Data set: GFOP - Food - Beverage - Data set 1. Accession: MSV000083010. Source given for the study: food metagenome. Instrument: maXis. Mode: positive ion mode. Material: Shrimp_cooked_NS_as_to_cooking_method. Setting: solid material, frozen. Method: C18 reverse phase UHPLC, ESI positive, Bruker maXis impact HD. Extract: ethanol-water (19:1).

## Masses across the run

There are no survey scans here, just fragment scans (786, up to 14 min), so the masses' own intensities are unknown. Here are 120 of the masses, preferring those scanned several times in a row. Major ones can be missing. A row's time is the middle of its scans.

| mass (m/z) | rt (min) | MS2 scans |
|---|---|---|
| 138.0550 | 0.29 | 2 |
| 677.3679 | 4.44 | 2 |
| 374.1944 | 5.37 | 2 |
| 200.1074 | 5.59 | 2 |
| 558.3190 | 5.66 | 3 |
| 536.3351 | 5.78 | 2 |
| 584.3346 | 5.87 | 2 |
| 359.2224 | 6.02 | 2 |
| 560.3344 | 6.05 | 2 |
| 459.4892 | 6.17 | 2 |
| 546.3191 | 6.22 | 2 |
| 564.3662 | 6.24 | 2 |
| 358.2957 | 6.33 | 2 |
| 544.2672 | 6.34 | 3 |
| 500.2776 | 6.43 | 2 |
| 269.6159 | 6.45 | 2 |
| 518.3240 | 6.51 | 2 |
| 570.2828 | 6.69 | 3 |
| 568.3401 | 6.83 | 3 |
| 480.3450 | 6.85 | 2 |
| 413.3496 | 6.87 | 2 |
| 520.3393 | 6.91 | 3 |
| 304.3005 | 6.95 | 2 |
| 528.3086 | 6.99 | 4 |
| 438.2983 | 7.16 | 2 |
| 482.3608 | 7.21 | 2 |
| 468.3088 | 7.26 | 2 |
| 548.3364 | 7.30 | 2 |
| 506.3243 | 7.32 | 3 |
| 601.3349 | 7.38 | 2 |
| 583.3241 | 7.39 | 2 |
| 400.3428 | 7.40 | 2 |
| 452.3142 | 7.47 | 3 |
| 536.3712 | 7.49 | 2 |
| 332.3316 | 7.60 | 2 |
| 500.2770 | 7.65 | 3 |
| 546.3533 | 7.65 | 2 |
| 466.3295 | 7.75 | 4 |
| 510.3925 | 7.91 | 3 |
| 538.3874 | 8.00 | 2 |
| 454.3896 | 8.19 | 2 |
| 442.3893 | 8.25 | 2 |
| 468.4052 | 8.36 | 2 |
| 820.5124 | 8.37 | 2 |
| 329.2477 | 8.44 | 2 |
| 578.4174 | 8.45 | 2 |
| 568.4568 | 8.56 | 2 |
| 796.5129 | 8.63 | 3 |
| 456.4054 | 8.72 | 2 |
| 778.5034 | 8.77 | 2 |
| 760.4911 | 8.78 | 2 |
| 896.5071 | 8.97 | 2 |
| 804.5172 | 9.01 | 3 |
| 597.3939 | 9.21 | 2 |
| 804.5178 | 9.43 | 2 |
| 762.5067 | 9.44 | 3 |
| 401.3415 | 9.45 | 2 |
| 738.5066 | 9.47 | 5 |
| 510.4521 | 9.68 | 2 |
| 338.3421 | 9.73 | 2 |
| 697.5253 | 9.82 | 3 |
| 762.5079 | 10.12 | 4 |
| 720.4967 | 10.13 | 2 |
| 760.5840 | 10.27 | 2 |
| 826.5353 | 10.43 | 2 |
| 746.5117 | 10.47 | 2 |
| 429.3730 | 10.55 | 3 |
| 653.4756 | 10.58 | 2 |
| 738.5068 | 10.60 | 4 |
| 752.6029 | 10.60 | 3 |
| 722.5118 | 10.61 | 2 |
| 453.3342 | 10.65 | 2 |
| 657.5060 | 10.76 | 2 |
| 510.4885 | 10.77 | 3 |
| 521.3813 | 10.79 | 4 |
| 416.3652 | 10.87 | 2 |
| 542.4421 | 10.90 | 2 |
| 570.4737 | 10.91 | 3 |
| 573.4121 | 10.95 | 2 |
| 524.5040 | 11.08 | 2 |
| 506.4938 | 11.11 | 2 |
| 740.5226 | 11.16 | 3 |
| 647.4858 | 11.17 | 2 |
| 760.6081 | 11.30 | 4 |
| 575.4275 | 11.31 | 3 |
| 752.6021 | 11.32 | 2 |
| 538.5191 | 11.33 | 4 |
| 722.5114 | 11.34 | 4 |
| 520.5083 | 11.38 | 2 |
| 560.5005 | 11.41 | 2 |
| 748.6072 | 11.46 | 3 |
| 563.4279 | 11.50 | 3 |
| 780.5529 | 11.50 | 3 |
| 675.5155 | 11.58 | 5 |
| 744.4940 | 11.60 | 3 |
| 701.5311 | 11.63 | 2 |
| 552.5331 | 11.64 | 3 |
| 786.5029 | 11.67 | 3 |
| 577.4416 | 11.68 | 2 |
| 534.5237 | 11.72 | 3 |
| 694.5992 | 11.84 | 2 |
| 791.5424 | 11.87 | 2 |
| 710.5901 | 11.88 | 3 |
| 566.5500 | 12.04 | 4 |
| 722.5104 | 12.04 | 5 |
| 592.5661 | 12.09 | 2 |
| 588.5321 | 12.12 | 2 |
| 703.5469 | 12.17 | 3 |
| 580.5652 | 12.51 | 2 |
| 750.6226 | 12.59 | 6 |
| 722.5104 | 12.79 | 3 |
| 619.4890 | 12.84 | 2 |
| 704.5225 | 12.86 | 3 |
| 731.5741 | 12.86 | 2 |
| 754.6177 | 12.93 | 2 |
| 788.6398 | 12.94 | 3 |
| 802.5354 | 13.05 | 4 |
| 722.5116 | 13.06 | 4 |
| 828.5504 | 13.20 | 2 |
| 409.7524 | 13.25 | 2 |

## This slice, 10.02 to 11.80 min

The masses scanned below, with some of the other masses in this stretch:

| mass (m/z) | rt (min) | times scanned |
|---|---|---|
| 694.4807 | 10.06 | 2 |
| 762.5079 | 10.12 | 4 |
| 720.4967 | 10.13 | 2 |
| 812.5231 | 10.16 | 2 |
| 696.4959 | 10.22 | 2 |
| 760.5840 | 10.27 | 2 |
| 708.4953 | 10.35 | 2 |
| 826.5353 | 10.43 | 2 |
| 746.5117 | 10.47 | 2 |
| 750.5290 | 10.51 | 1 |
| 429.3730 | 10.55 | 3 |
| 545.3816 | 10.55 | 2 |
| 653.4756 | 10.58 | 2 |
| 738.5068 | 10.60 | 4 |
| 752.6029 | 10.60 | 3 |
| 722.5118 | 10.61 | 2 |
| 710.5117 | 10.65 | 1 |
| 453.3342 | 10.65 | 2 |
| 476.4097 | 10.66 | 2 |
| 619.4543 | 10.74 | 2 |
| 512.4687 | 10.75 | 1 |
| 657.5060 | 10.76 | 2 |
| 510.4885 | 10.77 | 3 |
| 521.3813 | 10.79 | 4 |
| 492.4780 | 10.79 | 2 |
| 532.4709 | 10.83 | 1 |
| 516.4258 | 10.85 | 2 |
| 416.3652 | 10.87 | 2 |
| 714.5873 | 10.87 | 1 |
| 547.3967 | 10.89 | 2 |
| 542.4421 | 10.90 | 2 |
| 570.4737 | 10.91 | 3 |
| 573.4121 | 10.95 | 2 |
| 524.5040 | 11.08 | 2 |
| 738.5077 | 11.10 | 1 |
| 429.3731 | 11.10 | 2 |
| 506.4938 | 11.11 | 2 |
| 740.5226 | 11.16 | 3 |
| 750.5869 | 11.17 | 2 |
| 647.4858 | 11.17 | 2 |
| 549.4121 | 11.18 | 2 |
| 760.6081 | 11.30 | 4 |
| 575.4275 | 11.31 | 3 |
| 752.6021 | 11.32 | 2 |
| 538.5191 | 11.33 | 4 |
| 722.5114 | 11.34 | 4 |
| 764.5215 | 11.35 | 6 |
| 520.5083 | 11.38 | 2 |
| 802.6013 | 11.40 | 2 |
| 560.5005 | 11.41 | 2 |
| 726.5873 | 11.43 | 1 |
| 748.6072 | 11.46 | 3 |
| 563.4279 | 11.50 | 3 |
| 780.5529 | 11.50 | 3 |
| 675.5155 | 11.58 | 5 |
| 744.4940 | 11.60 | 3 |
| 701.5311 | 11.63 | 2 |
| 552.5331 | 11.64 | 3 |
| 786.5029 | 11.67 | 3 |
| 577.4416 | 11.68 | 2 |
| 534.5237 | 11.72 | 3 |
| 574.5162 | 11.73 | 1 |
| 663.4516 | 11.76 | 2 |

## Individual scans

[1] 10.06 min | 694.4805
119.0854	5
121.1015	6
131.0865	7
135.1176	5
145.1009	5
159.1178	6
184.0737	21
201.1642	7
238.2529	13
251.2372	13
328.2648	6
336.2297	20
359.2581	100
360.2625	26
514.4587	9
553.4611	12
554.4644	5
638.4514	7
The ion is C39H69NO7P+. Confidence 0.99. Likely class: Glycerophospholipids.
Peak assignments: m/z 119.0854 C9H11+; m/z 121.1015 C9H13+; m/z 131.0865 C10H11+; m/z 135.1176 C10H15+; m/z 145.1009 C11H13+; m/z 159.1178 C12H15+; m/z 201.1642 C15H21+; m/z 238.2529 C16H32N+; m/z 251.2372 C17H31O+; m/z 328.2648 C22H34NO+; m/z 336.2297 C16H35NO4P+; m/z 359.2581 C23H35O3+

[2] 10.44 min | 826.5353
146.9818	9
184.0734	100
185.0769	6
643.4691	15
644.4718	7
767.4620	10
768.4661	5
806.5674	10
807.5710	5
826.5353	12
The ion is C46H78NNaO8P+. Confidence 0.93. Likely class: Glycerophospholipids. A better scan would help confirm this.
Peak assignments: m/z 146.9818 C2H5NaO4P+; m/z 767.4620 C43H69NaO8P+ (loss of C3H9N); m/z 826.5353 C46H78NNaO8P+ (precursor)

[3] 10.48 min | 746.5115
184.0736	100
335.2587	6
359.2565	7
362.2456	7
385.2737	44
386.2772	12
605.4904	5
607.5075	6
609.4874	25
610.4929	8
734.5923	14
Tentative composition C43H73NO7P+. Confidence 0.87. Likely class: Glycerophospholipids.
Peak assignments: m/z 335.2587 C21H35O3+; m/z 362.2456 C18H37NO4P+

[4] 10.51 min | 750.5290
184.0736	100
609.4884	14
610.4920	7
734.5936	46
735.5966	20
Likely the lipid PC 31:1;O2 (C39H76NO10P, [M+H]+). Confidence 0.79.
Peak assignments: m/z 609.4884 C33H70O7P+ (loss of C6H7NO3)

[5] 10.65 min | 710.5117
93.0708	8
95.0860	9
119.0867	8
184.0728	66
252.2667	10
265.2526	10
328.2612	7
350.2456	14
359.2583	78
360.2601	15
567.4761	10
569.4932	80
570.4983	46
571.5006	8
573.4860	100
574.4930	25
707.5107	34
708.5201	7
Tentative composition C40H73NO7P+. Confidence 0.81. Likely class: Glycerophospholipids.
Peak assignments: m/z 93.0708 C7H9+; m/z 95.0860 C7H11+; m/z 119.0867 C9H11+; m/z 265.2526 C18H33O+; m/z 350.2456 C17H37NO4P+; m/z 359.2583 C23H35O3+; m/z 567.4761 C31H68O6P+ (loss of C9H5NO); m/z 569.4932 C38H65O3+ (loss of C2H8NO4P)

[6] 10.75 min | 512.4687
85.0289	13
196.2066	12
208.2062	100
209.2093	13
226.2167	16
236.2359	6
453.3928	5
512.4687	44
Tentative composition C31H62NO4+. Confidence 0.81.
Peak assignments: m/z 85.0289 C4H5O2+; m/z 196.2066 C13H26N+; m/z 208.2062 C14H26N+; m/z 226.2167 C14H28NO+; m/z 512.4687 C31H62NO4+ (precursor)

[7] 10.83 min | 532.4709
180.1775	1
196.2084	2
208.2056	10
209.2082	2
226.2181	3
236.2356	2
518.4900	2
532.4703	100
A weak lead: Cer 32:1;O2, C32H63NO3, [M+Na]+. Confidence 0.59.
Peak assignments: m/z 208.2056 C14H26N+; m/z 236.2356 C14H31NNa+; m/z 532.4703 C32H63NNaO3+ (precursor)

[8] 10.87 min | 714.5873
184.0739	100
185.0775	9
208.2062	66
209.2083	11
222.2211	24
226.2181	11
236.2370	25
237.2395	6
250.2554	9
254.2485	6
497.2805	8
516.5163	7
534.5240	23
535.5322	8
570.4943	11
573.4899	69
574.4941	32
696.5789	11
Precursor loses H2O to 696.5789, C6H12O6 to 534.5240.

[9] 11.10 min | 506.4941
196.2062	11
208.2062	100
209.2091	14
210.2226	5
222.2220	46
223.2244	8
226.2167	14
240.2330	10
Tentative composition C33H64NO2+. Confidence 0.90. Likely class: Sphingolipids.
Peak assignments: m/z 196.2062 C13H26N+; m/z 208.2062 C14H26N+; m/z 210.2226 C14H28N+; m/z 222.2220 C15H28N+; m/z 226.2167 C14H28NO+; m/z 240.2330 C15H30NO+

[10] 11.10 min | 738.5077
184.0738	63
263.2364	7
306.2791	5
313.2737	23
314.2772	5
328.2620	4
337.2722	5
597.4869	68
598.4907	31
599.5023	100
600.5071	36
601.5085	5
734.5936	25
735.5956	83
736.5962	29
The ion is C41H73NO8P+.

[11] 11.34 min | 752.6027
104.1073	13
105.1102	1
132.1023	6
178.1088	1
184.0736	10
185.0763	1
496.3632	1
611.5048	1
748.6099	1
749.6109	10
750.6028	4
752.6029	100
By mass alone: 132.1023 C6H14NO2+, 104.1073 C5H14NO+.

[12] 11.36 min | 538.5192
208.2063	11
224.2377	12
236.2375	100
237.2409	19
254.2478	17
A weak lead: Cer 34:1;O2, C34H67NO3, [M+H]+. Confidence 0.70.
Peak assignments: m/z 208.2063 C14H26N+; m/z 224.2377 C15H30N+; m/z 236.2375 C16H30N+; m/z 254.2478 C16H32NO+

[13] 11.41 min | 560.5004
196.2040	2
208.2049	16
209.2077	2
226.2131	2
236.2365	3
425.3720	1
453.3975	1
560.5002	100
Appears at about the same time as scan 12, and the two masses fit one molecule, C34H67NO3, as [M+H]+ there and [M+Na]+ here. A weak lead: Cer 34:1;O2, C34H67NO3, [M+Na]+. This ion alone may not settle the call. Confidence 0.59.
Peak assignments: m/z 208.2049 C12H27NNa+; m/z 560.5002 C34H67NNaO3+ (precursor)

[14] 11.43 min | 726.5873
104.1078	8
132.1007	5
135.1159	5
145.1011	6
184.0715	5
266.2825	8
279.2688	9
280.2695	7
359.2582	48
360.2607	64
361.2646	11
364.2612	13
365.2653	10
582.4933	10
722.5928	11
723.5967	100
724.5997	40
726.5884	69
By mass alone: 145.1011 C11H13+, 104.1078 C5H14NO+.

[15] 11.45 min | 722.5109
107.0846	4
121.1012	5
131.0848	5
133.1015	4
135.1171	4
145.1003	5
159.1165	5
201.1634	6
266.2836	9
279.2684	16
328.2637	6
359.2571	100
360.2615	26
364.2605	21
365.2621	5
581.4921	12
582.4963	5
The ion is C41H73NO7P+.

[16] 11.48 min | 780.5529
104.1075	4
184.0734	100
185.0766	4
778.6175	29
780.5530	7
Tentative composition C42H80NNaO8P+. Confidence 0.85. Likely class: Glycerophospholipids. A better scan would help confirm this.
Peak assignments: m/z 104.1075 C5H14NO+; m/z 780.5530 C42H80NNaO8P+ (precursor)

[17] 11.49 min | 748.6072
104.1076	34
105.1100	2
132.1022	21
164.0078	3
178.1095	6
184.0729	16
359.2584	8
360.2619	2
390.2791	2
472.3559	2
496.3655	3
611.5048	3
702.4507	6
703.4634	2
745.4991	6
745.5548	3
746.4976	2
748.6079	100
By mass alone: 132.1022 C6H14NO2+, 104.1076 C5H14NO+.

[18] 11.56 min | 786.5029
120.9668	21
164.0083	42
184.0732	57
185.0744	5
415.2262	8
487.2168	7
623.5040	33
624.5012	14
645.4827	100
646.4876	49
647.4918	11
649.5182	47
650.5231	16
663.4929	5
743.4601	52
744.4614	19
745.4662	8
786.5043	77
The ion is C43H74NNaO8P+. Confidence 0.98. Likely class: Glycerophospholipids.
Peak assignments: m/z 164.0083 C2H8NNaO4P+; m/z 624.5012 C40H66NO4+ (loss of C3H8NaO4P); m/z 649.5182 C41H70NaO4+ (loss of C2H4NO4P); m/z 786.5043 C43H74NNaO8P+ (precursor)

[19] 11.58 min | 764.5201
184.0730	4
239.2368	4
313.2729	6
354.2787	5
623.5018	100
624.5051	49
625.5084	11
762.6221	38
PE 38:6, C43H74NO8P, [M+H]+; phosphatidylethanolamine by its class-specific fragments.
Peak assignments: m/z 239.2368 C16H31O+; m/z 354.2787 C17H41NO4P+

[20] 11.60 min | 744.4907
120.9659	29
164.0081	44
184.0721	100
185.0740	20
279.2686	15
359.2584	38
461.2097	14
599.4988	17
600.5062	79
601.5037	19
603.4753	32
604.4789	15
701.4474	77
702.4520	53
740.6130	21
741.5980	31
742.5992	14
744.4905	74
Not annotated.

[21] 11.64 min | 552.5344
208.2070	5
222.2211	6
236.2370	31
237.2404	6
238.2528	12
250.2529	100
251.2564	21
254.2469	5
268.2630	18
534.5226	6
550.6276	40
C35H70NO3+; most likely C35H69NO3 as [M+H]+. No structure assigned. Confidence 0.94. Likely class: Sphingolipids.
Peak assignments: m/z 208.2070 C14H26N+; m/z 236.2370 C16H30N+; m/z 238.2528 C16H32N+; m/z 250.2529 C17H32N+

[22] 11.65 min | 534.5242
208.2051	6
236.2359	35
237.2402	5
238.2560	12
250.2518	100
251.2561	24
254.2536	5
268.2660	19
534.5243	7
Elutes with scan 21, and the two masses fit one molecule, C35H69NO3, as [M+H]+ there and [M+H-H2O]+ here. So this ion is probably C35H68NO2+.

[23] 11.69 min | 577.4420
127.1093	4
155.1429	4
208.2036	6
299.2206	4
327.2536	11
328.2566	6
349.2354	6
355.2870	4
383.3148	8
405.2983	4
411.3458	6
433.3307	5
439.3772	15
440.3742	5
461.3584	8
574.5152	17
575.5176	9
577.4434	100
Unknown.

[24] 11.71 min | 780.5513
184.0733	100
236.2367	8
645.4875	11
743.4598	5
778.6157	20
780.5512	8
Tentative composition C42H80NNaO8P+. Confidence 0.72. Likely class: Glycerophospholipids.

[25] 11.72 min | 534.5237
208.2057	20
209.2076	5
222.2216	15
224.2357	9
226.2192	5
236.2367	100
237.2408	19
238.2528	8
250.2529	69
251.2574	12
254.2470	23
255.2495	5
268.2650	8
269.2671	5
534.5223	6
Elutes with scan 21, and the two masses fit one molecule, C35H69NO3, as [M+H]+ there and [M+H-H2O]+ here. That would make the ion C35H68NO2+.

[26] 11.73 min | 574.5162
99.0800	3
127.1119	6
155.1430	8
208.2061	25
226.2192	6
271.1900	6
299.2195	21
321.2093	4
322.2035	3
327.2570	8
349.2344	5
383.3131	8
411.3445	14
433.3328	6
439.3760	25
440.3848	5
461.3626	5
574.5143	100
By mass alone: 155.1430 C10H19O+, 127.1119 C8H15O+.

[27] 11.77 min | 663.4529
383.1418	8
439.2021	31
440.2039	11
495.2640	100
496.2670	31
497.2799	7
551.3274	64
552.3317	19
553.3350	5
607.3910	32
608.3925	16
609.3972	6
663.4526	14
The ion is C42H64O4P+. A better scan would help confirm this.

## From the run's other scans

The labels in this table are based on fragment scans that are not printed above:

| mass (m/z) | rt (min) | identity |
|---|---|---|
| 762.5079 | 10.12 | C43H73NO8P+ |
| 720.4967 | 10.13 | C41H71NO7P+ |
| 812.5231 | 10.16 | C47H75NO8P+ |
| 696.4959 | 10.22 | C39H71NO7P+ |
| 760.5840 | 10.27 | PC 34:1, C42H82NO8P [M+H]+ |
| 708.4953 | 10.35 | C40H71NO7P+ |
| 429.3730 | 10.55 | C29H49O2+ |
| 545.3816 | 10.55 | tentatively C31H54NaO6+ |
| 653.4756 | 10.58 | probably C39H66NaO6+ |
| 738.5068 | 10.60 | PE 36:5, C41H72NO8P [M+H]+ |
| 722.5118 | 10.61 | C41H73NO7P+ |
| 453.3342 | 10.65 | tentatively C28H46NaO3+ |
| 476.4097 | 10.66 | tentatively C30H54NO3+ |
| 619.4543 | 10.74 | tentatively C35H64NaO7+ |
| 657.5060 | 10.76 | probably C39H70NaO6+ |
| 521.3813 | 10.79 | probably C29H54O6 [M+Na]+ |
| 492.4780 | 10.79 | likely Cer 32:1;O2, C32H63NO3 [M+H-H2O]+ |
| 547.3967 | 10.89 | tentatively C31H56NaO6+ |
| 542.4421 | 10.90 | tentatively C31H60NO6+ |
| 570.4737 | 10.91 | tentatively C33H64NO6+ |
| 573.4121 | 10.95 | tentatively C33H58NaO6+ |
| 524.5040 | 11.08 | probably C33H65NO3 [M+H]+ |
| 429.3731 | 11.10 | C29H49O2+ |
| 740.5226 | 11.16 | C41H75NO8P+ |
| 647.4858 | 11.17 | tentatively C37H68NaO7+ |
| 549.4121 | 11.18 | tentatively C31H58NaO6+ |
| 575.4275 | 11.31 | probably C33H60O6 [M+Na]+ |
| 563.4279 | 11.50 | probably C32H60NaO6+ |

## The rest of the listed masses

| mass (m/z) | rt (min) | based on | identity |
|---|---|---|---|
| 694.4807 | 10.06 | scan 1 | C39H69NO7P+ |
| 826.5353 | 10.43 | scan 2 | probably C46H78NNaO8P+ |
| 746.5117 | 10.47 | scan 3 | tentatively C43H73NO7P+ |
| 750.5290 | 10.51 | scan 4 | likely PC 31:1;O2, C39H76NO10P [M+H]+ |
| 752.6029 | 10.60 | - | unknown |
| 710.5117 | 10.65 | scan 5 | tentatively C40H73NO7P+ |
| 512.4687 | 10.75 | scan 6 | tentatively C31H62NO4+ |
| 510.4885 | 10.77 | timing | probably [M+H]+ of the molecule that gives 492.4780 (likely Cer 32:1;O2) |
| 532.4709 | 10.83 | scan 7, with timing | probably [M+Na]+ of the molecule that gives 492.4780 (likely Cer 32:1;O2) |
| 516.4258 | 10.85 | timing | probably [M+NH4]+ of the molecule that gives 521.3813 (C29H54O6) |
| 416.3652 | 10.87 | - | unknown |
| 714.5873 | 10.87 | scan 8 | unknown |
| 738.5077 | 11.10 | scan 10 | probably C41H73NO8P+ |
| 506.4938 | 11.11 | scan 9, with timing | probably [M+H-H2O]+ of the molecule that gives 524.5040 (C33H65NO3) |
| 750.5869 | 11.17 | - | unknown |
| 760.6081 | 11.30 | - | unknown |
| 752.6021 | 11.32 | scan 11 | unknown |
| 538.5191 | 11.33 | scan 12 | tentatively Cer 34:1;O2, C34H67NO3 [M+H]+ |
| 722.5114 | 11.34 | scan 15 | probably C41H73NO7P+ |
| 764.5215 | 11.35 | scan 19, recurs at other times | PE 38:6, C43H74NO8P [M+H]+ (perhaps background, or a peak's tail) |
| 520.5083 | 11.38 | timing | probably [M+H-H2O]+ of the molecule that gives 538.5191 (tentatively Cer 34:1;O2) |
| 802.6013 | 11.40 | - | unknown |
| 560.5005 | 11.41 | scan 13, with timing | probably [M+Na]+ of the molecule that gives 538.5191 (tentatively Cer 34:1;O2) |
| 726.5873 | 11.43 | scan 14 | unknown |
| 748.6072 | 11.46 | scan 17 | unknown |
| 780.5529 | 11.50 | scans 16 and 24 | tentatively C42H80NNaO8P+ |
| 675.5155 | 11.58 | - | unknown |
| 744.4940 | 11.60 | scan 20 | unknown |
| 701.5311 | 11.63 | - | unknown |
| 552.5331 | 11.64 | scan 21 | probably C35H69NO3 [M+H]+ |
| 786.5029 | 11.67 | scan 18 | C43H74NNaO8P+ |
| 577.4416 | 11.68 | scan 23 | unknown |
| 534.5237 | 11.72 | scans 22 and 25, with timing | probably [M+H-H2O]+ of the molecule that gives 552.5331 (C35H69NO3) |
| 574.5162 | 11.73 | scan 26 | unknown |
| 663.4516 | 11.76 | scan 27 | probably C42H64O4P+ |

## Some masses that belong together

- At 10.79 min, 2 masses probably come from one molecule, C29H54O6: 521.3813 [M+Na]+ and 516.4258 [M+NH4]+.
- At 10.79 min, 3 masses probably come from one molecule, likely Cer 32:1;O2 (C32H63NO3): 492.4780 [M+H-H2O]+, 510.4885 [M+H]+ and 532.4709 [M+Na]+.
- At 11.08 min, 2 masses probably come from one molecule, C33H65NO3: 524.5040 [M+H]+ and 506.4938 [M+H-H2O]+.
- At 11.33 min, 3 masses probably come from one molecule, tentatively Cer 34:1;O2 (C34H67NO3): 538.5191 [M+H]+, 560.5005 [M+Na]+ and 520.5083 [M+H-H2O]+.
- At 11.64 min, 2 masses probably come from one molecule, C35H69NO3: 552.5331 [M+H]+ and 534.5237 [M+H-H2O]+.